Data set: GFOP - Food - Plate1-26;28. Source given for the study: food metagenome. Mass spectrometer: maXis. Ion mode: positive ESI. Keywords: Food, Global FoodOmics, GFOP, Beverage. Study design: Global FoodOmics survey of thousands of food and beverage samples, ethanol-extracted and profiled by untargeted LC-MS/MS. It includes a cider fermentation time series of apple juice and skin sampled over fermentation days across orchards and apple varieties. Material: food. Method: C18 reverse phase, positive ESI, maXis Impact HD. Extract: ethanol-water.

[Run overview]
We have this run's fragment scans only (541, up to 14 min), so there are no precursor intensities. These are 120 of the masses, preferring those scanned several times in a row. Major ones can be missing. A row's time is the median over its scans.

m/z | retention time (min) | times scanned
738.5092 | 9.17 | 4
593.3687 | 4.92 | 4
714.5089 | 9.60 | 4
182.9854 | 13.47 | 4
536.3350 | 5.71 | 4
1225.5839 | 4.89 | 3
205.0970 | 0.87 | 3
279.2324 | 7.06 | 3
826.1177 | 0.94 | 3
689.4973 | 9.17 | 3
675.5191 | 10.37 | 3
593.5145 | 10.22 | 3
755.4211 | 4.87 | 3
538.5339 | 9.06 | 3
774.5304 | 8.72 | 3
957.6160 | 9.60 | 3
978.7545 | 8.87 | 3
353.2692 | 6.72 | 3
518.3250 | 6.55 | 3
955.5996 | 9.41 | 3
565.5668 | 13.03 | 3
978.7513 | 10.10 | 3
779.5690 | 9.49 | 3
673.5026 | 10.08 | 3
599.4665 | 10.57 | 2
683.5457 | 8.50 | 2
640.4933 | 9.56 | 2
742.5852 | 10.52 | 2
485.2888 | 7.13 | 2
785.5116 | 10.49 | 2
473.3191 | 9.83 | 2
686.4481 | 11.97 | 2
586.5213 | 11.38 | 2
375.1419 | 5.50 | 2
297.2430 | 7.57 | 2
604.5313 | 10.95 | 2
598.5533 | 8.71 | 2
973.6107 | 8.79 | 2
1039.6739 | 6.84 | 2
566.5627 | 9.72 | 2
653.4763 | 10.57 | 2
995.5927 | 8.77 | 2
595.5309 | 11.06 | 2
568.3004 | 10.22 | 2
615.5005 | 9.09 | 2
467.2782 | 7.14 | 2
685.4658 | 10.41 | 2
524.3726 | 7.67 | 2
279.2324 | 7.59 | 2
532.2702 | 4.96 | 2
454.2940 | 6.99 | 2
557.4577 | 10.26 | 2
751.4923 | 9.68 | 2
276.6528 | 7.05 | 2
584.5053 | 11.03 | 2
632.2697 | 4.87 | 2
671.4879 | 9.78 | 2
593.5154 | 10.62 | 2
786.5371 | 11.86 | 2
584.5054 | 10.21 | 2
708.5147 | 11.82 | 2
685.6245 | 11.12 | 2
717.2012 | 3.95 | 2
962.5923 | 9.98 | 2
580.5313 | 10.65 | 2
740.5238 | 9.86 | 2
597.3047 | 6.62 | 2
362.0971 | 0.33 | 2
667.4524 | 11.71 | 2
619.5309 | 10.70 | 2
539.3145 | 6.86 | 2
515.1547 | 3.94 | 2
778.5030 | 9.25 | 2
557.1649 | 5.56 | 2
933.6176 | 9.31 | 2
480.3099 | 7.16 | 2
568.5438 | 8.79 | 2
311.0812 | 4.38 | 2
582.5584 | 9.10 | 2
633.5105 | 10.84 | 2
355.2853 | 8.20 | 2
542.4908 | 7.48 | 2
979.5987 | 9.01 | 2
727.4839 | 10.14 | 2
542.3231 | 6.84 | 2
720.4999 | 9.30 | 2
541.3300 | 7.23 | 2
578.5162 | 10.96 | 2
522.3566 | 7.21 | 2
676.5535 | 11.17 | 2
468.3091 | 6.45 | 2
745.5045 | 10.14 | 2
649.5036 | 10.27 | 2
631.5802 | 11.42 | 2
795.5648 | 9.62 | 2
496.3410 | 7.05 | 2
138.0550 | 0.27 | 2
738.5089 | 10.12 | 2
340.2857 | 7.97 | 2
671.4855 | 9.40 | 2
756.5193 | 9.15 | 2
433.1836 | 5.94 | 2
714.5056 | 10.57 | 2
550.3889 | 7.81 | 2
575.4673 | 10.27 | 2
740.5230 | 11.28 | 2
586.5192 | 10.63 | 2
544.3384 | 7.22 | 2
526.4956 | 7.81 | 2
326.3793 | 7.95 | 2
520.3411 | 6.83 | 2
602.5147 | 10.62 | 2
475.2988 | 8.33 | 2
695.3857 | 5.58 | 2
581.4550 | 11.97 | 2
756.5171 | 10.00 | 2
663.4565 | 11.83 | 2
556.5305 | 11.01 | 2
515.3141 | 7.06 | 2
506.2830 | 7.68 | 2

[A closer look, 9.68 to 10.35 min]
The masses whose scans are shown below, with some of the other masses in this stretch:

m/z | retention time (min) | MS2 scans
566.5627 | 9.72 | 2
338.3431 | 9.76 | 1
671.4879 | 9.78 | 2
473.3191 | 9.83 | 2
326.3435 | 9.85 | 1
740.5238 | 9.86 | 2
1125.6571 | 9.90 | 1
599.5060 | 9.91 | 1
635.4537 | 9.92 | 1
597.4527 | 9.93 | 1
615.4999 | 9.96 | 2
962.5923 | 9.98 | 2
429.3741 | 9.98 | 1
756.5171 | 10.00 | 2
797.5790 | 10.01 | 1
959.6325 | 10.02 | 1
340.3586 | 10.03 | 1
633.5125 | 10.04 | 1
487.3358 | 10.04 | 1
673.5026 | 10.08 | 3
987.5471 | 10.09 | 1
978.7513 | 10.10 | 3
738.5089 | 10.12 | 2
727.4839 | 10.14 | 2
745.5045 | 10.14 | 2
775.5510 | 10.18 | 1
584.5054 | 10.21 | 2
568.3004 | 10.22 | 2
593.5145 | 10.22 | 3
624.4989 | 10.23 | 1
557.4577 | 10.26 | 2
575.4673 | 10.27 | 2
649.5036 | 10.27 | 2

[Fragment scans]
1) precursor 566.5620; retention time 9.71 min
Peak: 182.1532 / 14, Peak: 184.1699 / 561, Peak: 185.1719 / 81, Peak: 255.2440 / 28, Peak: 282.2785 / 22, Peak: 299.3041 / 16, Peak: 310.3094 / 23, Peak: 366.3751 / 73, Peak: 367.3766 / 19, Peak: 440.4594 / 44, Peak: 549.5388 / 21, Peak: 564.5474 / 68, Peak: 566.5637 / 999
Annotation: C35H72N3O2+; most likely C35H71N3O2 as [M+H]+. No structure assigned. Confidence 0.85. Class: Fatty Acyls.
Peak assignments:
  566.5637 = C35H72N3O2+ precursor
  440.4594 = C27H58N3O+
  366.3751 = C24H48NO+
  310.3094 = C20H40NO+
  255.2440 = C15H31N2O+
  184.1699 = C11H22NO+
Chance of each structure for C35H71N3O2 [M+H]+:
  CCCCCCCCCCCCCCCCCCCC(=O)NCCCCNCCCNC(=O)CCCCCCC (in silico) (14%)
  not listed (86%)

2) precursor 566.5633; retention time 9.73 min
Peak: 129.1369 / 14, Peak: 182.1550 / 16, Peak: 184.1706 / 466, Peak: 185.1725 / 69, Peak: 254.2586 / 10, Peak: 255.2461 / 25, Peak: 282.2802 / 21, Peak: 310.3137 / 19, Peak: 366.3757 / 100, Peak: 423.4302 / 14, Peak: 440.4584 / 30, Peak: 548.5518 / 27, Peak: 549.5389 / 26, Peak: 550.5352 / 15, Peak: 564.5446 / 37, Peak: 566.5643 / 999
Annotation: C35H72N3O2+; most likely C35H71N3O2 as [M+H]+. No structure assigned. Confidence 0.86. Class: Fatty Acyls.
Peak assignments:
  566.5643 = C35H72N3O2+ precursor
  549.5389 = C35H69N2O2+ (loss of NH3)
  548.5518 = C35H70N3O+ (loss of H2O)
  440.4584 = C27H58N3O+
  366.3757 = C24H48NO+
  282.2802 = C18H36NO+
  184.1706 = C11H22NO+
Chance of each structure for C35H71N3O2 [M+H]+:
  CCCCCCCCCCCCCCCCCCCC(=O)NCCCCNCCCNC(=O)CCCCCCC (in silico) (14%)
  not listed (86%)

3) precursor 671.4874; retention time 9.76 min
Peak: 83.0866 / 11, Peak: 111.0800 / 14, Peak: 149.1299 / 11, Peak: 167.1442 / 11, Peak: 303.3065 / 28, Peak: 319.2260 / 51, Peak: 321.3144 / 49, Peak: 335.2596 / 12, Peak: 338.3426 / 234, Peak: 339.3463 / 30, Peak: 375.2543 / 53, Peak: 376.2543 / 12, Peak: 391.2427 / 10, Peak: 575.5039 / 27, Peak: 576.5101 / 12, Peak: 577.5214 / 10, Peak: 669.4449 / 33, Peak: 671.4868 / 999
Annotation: Best ion formula, uncertain: C39H68NaO7+. The call may need more than this one scan.

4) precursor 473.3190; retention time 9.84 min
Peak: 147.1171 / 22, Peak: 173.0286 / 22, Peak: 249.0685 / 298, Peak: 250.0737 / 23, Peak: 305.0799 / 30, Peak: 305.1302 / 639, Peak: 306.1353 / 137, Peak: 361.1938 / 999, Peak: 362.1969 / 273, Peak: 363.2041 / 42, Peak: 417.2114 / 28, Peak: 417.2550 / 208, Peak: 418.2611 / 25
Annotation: C29H46O3P+; most likely C29H45O3P as [M+H]+. No structure assigned. Confidence 0.94. Class: Benzene and substituted derivatives.
Peak assignments:
  417.2550 = C25H38O3P+ (loss of C4H8)
  361.1938 = C21H30O3P+
  305.1302 = C17H22O3P+
  249.0685 = C13H14O3P+
Chance of each structure for C29H45O3P [M+H]+:
  CC(C)(C)c1ccc(OP(C)(=O)Oc2ccc(C(C)(C)C)cc2C(C)(C)C)c(C(C)(C)C)c1 (25%)
  bis(2,4-ditert-butylphenyl) methyl phosphite, COP(Oc1ccc(C(C)(C)C)cc1C(C)(C)C)Oc1ccc(C(C)(C)C)cc1C(C)(C)C (14%)
  Cc1cc(C(C)(C)C)c(OP(O)Oc2ccc(C(C)(C)C)cc2C(C)(C)C)c(C(C)(C)C)c1 (11%)
  not listed (50%)

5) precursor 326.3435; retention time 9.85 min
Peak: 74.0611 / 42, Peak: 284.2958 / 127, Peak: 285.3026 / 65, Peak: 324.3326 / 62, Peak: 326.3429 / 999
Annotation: C21H44NO+; most likely C21H43NO as [M+H]+. No structure assigned. Confidence 0.89.
Peak assignments:
  326.3429 = C21H44NO+ precursor
  284.2958 = C18H38NO+ (loss of C3H6)
  74.0611 = C3H8NO+

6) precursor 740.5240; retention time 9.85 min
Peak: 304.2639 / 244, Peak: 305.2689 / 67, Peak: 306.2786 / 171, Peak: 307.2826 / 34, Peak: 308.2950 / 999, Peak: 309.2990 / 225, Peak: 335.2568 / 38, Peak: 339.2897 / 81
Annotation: Tentatively CCC=CCC=CCC=CCCCCCCCC(=O)OCC(O)COP(=O)(O)OCCNC(=O)CCCCCCCC=CCCCCCCCC or a related isomer (C41H74NO8P, [M+H]+). Confidence 0.53. Class: Glycerophospholipids.
Peak assignments:
  339.2897 = C21H39O3+
  308.2950 = C20H38NO+
  306.2786 = C20H36NO+
  304.2639 = C20H34NO+
Chance of each structure for C41H74NO8P [M+H]+:
  CCC=CCC=CCC=CCCCCCCCC(=O)OCC(O)COP(=O)(O)OCCNC(=O)CCCCCCCC=CCCCCCCCC (40%)
  not listed (60%)

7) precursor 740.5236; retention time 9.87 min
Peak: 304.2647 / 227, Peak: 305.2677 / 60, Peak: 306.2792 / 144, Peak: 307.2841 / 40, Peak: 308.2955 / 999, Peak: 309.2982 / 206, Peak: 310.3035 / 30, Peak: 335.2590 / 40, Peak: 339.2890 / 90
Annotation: Tentatively CCC=CCC=CCC=CCCCCCCCC(=O)OCC(O)COP(=O)(O)OCCNC(=O)CCCCCCCC=CCCCCCCCC or a related isomer (C41H74NO8P, [M+H]+). Confidence 0.53. Class: Glycerophospholipids.
Peak assignments:
  339.2890 = C21H39O3+
  335.2590 = C21H35O3+
  308.2955 = C20H38NO+
  306.2792 = C20H36NO+
  304.2647 = C20H34NO+
Chance of each structure for C41H74NO8P [M+H]+:
  CCC=CCC=CCC=CCCCCCCCC(=O)OCC(O)COP(=O)(O)OCCNC(=O)CCCCCCCC=CCCCCCCCC (40%)
  not listed (60%)

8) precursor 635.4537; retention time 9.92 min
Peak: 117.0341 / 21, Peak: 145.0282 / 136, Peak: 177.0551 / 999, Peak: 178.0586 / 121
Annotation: Tentatively COc1cc(C=CC(=O)OCCCCCCCCCCCCCCCCCCCCCCCC(=O)OCC(O)CO)ccc1O or a related isomer (C37H62O8, [M+H]+). Confidence 0.52. Class: Cinnamic acids and derivatives.
Peak assignments:
  177.0551 = C10H9O3+
  145.0282 = C9H5O2+
Chance of each structure for C37H62O8 [M+H]+:
  COc1cc(C=CC(=O)OCCCCCCCCCCCCCCCCCCCCCCCC(=O)OCC(O)CO)ccc1O (24%)
  COc1cc(C=CC(=O)OCC(O)COC(=O)CCCCCCCCCCCCCCCCCCCCCCCO)ccc1O (in silico) (3%)
  not listed (73%)

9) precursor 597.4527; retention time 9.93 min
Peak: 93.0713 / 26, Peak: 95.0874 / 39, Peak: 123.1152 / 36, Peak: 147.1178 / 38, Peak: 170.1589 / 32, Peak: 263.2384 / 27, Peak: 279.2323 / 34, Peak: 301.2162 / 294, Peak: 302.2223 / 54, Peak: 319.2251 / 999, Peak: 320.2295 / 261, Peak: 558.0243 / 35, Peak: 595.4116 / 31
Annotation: Best ion formula, uncertain: C36H62NaO5+. Confidence 0.64.
Peak assignments:
  319.2251 = C18H32NaO3+
Chance of each structure for C36H62O5 [M+Na]+:
  CCC=CCC=CCC(O)CCCCCCCCC(=O)OC(CC=CCC=CCC)CCCCCCCCC(=O)O (10%)
  CCC=CCCC(O)CC=CCCCCCCCC(=O)OC(CC=CCCCCCCCC(=O)O)CCC=CCC (5%)
  not listed (85%)

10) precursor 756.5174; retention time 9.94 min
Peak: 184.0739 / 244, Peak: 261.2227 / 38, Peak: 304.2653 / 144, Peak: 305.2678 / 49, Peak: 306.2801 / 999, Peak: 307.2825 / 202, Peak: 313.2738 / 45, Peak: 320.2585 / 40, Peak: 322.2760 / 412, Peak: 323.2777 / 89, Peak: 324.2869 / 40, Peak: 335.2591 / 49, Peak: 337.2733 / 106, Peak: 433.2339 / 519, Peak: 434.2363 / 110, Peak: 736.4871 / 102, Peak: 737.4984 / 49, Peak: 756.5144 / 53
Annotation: Best ion formula, uncertain: C41H75NO9P+. Confidence 0.67.
Peak assignments:
  756.5144 = C41H75NO9P+ precursor
  433.2339 = C21H38O7P+
  337.2733 = C21H37O3+
  335.2591 = C21H35O3+
  322.2760 = C20H36NO2+
  313.2738 = C19H37O3+
  306.2801 = C20H36NO+
  304.2653 = C20H34NO+
  184.0739 = C5H15NO4P+
Chance of each structure for C41H74NO9P [M+H]+:
  CCCCCC=CCC=CCCCCCCCC(=O)NCCOP(=O)(O)OCC(COC(C)=O)OC(=O)CCCCC=CCCCCCCCCC (13%)
  CCCCCC=CCC=CCCCCCCCC(=O)NCCOP(=O)(O)OCC(COC(=O)CCCCC=CCCCCCCCCC)OC(C)=O (7%)
  CCCCC=CCCCCCCCC(=O)OC(COC(=O)CCC)COP(=O)(O)OCCNC(=O)CCCCCCCC=CCC=CCCCCC (7%)
  CCCCC=CCCCCCCCC(=O)OCC(COP(=O)(O)OCCNC(=O)CCCCCCCC=CCC=CCCCCC)OC(=O)CCC (3%)
  not listed (70%)

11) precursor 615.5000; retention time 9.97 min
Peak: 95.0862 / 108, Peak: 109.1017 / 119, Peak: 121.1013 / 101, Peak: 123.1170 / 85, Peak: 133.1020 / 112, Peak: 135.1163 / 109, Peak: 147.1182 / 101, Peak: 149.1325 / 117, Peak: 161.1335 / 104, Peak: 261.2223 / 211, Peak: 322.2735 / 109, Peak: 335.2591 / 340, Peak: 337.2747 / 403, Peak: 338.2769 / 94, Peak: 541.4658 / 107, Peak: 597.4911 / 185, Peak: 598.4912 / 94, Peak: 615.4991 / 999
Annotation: Best ion formula, uncertain: C39H67O5+.
Peak assignments:
  615.4991 = C39H67O5+ precursor
  597.4911 = C39H65O4+ (loss of H2O)
  541.4658 = C36H61O3+ (loss of C3H6O2)
  337.2747 = C21H37O3+
  335.2591 = C21H35O3+
  261.2223 = C18H29O+
  161.1335 = C12H17+
  149.1325 = C11H17+
  147.1182 = C11H15+
  135.1163 = C10H15+
  133.1020 = C10H13+
  123.1170 = C9H15+
  121.1013 = C9H13+
  109.1017 = C8H13+
  95.0862 = C7H11+

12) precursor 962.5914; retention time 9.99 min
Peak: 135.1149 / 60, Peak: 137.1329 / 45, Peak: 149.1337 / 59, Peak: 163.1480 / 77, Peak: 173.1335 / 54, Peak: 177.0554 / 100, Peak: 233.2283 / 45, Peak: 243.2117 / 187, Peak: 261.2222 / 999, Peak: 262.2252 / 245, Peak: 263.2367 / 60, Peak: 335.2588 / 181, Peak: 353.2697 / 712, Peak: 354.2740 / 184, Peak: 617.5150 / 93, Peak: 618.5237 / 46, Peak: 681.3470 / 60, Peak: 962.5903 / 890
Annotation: Low-mass fragments fit 173.1335 C13H17+, 163.1480 C12H19+, 149.1337 C11H17+. Formula: undetermined. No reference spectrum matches.

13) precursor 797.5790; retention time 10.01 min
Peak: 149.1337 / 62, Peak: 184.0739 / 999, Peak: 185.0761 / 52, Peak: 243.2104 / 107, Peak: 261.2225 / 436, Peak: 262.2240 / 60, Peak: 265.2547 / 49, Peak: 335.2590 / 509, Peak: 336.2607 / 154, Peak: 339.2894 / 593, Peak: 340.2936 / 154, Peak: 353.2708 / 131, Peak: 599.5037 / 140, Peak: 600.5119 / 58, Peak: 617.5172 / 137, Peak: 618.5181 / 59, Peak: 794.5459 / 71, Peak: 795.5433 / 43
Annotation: Losses from the precursor: C6H12O6 to 617.5172. Low-mass fragments fit 149.1337 C11H17+. Formula: undetermined. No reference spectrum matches.

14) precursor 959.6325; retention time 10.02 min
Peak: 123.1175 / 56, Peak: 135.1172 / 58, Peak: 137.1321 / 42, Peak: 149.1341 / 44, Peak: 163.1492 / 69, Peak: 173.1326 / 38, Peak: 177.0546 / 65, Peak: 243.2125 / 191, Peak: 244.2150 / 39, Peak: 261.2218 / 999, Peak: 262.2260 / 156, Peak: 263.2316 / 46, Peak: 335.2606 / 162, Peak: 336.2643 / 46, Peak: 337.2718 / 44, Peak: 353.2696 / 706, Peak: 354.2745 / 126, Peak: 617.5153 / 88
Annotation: Low-mass fragments fit 163.1492 C12H19+, 135.1172 C10H15+, 123.1175 C9H15+. Formula: undetermined. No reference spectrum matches.

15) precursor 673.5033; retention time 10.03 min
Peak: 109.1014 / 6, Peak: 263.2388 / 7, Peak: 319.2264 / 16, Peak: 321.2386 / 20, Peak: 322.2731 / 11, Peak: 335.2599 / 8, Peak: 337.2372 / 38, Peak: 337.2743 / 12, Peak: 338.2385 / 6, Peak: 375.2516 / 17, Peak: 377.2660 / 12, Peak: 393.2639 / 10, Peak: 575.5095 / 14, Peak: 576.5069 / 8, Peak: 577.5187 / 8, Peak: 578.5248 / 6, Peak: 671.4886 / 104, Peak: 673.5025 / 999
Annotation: Best ion formula, uncertain: C39H70NaO7+.

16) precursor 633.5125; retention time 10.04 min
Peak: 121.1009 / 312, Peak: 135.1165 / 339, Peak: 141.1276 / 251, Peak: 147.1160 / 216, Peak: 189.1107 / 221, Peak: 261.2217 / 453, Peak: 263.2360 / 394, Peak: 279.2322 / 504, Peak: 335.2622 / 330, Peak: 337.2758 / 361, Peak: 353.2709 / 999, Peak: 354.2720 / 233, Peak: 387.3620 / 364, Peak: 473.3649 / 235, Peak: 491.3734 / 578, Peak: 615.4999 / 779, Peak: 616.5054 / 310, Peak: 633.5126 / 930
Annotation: Best ion formula, uncertain: C39H69O6+. Confidence 0.59.
Peak assignments:
  633.5126 = C39H69O6+ precursor
  615.4999 = C39H67O5+ (loss of H2O)
  491.3734 = C30H51O5+
  473.3649 = C30H49O4+
  387.3620 = C27H47O+
  353.2709 = C21H37O4+
  337.2758 = C21H37O3+
  279.2322 = C18H31O2+
  263.2360 = C18H31O+
  261.2217 = C18H29O+
  141.1276 = C9H17O+
  135.1165 = C10H15+
  121.1009 = C9H13+

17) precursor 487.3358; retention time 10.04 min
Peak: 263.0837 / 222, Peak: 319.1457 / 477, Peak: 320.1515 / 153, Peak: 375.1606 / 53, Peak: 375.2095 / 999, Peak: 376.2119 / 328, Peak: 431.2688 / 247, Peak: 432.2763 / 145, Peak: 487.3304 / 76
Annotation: C30H48O3P+; most likely C30H47O3P as [M+H]+. No structure assigned. Confidence 0.96. Class: Benzene and substituted derivatives.
Peak assignments:
  487.3304 = C30H48O3P+ precursor
  375.2095 = C22H32O3P+
  319.1457 = C18H24O3P+
  263.0837 = C14H16O3P+
Chance of each structure for C30H47O3P [M+H]+:
  CCP(=O)(Oc1ccc(C(C)(C)C)cc1C(C)(C)C)Oc1ccc(C(C)(C)C)cc1C(C)(C)C (in silico) (8%)
  bis(2,4-ditert-butyl-6-methylphenyl) hydrogen phosphite, Cc1cc(C(C)(C)C)cc(C(C)(C)C)c1OP(O)Oc1c(C)cc(C(C)(C)C)cc1C(C)(C)C (6%)
  bis(2,4-ditert-butylphenyl) ethyl phosphite, CCOP(Oc1ccc(C(C)(C)C)cc1C(C)(C)C)Oc1ccc(C(C)(C)C)cc1C(C)(C)C (4%)
  bis(2,6-ditert-butyl-4-methylphenyl) hydrogen phosphite, Cc1cc(C(C)(C)C)c(OP(O)Oc2c(C(C)(C)C)cc(C)cc2C(C)(C)C)c(C(C)(C)C)c1 (4%)
  not listed (78%)

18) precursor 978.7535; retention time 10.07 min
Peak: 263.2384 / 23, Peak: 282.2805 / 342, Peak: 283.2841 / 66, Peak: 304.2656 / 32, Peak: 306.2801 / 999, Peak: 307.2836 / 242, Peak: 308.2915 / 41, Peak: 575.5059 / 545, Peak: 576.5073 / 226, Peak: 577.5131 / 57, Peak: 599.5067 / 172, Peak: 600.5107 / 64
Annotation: C57H105NO9P+; most likely C57H104NO9P as [M+H]+. No structure assigned. Confidence 0.98. Class: Glycerophospholipids.
Peak assignments:
  599.5067 = C39H67O4+
  575.5059 = C37H67O4+
  306.2801 = C20H36NO+
  282.2805 = C18H36NO+

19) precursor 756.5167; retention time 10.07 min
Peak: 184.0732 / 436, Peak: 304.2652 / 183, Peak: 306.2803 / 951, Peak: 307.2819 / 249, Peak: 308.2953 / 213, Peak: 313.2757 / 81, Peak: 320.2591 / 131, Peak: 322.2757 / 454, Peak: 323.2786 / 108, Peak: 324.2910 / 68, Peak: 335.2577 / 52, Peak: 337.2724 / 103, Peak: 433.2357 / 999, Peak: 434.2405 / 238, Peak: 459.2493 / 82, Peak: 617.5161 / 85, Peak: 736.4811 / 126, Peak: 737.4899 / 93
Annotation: Best ion formula, uncertain: C41H75NO9P+. Confidence 0.67.
Peak assignments:
  617.5161 = C39H69O5+
  459.2493 = C23H40O7P+
  433.2357 = C21H38O7P+
  335.2577 = C21H35O3+
  324.2910 = C20H38NO2+
  322.2757 = C20H36NO2+
  320.2591 = C20H34NO2+
  313.2757 = C19H37O3+
  308.2953 = C20H38NO+
  306.2803 = C20H36NO+
  304.2652 = C20H34NO+
  184.0732 = C5H15NO4P+
Chance of each structure for C41H74NO9P [M+H]+:
  CCCCCC=CCC=CCCCCCCCC(=O)NCCOP(=O)(O)OCC(COC(C)=O)OC(=O)CCCCC=CCCCCCCCCC (13%)
  CCCCCC=CCC=CCCCCCCCC(=O)NCCOP(=O)(O)OCC(COC(=O)CCCCC=CCCCCCCCCC)OC(C)=O (7%)
  CCCCC=CCCCCCCCC(=O)OC(COC(=O)CCC)COP(=O)(O)OCCNC(=O)CCCCCCCC=CCC=CCCCCC (7%)
  CCCCC=CCCCCCCCC(=O)OCC(COP(=O)(O)OCCNC(=O)CCCCCCCC=CCC=CCCCCC)OC(=O)CCC (3%)
  not listed (70%)

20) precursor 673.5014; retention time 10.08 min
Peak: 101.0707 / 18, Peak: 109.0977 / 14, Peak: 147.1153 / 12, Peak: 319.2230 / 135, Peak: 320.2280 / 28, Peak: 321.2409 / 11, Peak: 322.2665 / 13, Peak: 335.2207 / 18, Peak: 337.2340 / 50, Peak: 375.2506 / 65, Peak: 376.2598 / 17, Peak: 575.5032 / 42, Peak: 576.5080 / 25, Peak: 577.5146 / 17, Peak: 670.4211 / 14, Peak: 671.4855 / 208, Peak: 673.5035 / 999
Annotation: Best ion formula, uncertain: C39H70NaO7+. A better scan would help confirm this.

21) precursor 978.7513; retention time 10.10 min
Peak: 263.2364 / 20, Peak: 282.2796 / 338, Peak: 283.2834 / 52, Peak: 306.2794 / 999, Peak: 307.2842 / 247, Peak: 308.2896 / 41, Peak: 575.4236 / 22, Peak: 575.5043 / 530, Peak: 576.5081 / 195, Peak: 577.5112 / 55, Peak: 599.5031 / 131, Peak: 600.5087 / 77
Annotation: C57H105NO9P+; most likely C57H104NO9P as [M+H]+. No structure assigned. Confidence 0.98. Class: Glycerophospholipids.
Peak assignments:
  599.5031 = C39H67O4+
  575.5043 = C37H67O4+
  306.2794 = C20H36NO+
  282.2796 = C18H36NO+

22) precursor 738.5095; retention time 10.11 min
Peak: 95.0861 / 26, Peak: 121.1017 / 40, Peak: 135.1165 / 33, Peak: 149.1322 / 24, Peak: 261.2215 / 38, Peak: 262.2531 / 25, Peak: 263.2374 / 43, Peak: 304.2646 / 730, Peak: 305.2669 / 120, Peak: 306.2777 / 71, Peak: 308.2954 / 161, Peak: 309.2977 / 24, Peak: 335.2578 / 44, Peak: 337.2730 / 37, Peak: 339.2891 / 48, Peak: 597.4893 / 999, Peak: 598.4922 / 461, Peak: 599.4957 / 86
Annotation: Fragments are those of a phosphatidylethanolamine. Mass fits PE 36:5, C41H72NO8P, as [M+H]+.
Peak assignments:
  597.4893 = C39H65O4+
  339.2891 = C21H39O3+
  335.2578 = C21H35O3+
  308.2954 = C20H38NO+
  304.2646 = C20H34NO+
  263.2374 = C18H31O+

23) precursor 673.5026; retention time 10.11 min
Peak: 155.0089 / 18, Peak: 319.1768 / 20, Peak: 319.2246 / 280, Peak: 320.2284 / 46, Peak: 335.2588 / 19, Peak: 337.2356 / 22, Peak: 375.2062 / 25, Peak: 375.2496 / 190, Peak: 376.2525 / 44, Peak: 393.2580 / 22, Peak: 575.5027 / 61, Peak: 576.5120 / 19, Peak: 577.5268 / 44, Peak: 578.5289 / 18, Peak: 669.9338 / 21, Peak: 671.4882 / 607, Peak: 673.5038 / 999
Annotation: Best ion formula, uncertain: C39H70NaO7+. A better scan would help confirm this.

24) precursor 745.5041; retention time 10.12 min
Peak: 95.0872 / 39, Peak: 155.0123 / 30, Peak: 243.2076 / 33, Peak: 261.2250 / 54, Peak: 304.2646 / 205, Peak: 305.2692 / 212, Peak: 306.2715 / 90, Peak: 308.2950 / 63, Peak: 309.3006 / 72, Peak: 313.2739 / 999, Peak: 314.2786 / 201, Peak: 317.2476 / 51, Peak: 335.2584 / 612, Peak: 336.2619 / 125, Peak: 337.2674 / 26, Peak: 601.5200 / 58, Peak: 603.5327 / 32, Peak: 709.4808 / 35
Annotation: C40H74O10P+; most likely C40H73O10P as [M+H]+. No structure assigned. Confidence 0.85. Class: Glycerophospholipids.
Peak assignments:
  601.5200 = C39H69O4+
  335.2584 = C21H35O3+
  317.2476 = C21H33O2+
  313.2739 = C19H37O3+
  305.2692 = C17H37O4+

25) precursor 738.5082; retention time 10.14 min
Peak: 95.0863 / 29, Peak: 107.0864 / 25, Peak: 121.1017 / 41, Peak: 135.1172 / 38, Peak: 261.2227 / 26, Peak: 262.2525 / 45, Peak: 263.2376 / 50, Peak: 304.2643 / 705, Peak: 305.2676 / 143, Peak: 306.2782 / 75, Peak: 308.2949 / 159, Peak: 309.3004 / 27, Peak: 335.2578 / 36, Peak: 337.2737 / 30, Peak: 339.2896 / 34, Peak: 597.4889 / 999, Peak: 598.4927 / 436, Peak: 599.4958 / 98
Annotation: Lipid: PE 36:5 (C41H72NO8P, [M+H]+).
Peak assignments:
  597.4889 = C39H65O4+
  308.2949 = C20H38NO+
  306.2782 = C20H36NO+
  304.2643 = C20H34NO+
  263.2376 = C18H31O+
  262.2525 = C18H32N+
  121.1017 = C9H13+

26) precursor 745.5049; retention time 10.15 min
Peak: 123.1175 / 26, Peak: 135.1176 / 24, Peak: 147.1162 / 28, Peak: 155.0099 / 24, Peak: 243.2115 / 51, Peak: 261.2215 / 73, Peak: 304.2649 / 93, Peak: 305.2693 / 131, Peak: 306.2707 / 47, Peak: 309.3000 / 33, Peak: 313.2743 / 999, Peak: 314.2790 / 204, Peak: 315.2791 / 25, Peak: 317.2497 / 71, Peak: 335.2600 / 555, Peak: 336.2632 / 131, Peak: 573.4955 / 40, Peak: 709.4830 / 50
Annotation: C40H74O10P+; most likely C40H73O10P as [M+H]+. No structure assigned. Confidence 0.85. Class: Glycerophospholipids.
Peak assignments:
  709.4830 = C40H70O8P+ (loss of 2 H2O)
  335.2600 = C21H35O3+
  317.2497 = C21H33O2+
  313.2743 = C19H37O3+
  305.2693 = C17H37O4+
  261.2215 = C18H29O+
  243.2115 = C18H27+

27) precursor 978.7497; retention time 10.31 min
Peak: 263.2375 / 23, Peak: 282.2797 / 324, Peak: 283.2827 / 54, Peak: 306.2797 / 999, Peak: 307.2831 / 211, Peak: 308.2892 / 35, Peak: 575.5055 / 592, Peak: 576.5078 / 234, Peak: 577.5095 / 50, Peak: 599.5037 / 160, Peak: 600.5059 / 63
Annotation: C57H105NO9P+; most likely C57H104NO9P as [M+H]+. No structure assigned. Confidence 0.98. Class: Glycerophospholipids.
Peak assignments:
  599.5037 = C39H67O4+
  575.5055 = C37H67O4+
  306.2797 = C20H36NO+
  282.2797 = C18H36NO+

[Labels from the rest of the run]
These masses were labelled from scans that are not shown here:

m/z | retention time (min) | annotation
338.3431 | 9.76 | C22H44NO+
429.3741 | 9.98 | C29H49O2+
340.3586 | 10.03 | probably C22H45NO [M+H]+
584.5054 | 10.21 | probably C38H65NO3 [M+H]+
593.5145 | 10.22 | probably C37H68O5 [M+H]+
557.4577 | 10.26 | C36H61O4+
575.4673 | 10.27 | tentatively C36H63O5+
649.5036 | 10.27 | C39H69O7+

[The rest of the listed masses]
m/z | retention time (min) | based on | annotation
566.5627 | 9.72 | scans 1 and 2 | probably C35H71N3O2 [M+H]+
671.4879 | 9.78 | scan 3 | tentatively C39H68NaO7+
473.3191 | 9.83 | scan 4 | probably C29H45O3P [M+H]+
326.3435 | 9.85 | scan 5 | probably C21H43NO [M+H]+
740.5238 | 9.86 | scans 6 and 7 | tentatively CCC=CCC=CCC=CCCCCCCCC(=O)OCC(O)COP(=O)(O)OCCNC(=O)CCCCCCCC=CCCCCCCCC or an isomer, C41H74NO8P [M+H]+
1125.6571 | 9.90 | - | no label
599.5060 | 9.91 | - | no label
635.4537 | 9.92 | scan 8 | tentatively COc1cc(C=CC(=O)OCCCCCCCCCCCCCCCCCCCCCCCC(=O)OCC(O)CO)ccc1O or an isomer, C37H62O8 [M+H]+
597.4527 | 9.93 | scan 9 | tentatively C36H62NaO5+
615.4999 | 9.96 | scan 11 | tentatively C39H67O5+
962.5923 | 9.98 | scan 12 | no label
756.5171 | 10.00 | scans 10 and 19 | tentatively C41H75NO9P+
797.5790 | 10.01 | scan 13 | no label
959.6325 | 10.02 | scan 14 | no label
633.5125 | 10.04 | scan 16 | tentatively C39H69O6+
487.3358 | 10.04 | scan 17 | probably C30H47O3P [M+H]+
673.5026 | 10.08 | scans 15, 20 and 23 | tentatively C39H70NaO7+
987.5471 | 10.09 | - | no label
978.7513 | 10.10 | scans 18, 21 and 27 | probably C57H104NO9P [M+H]+
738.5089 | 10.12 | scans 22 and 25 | PE 36:5, C41H72NO8P [M+H]+
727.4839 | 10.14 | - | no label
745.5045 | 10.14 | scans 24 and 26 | probably C40H73O10P [M+H]+
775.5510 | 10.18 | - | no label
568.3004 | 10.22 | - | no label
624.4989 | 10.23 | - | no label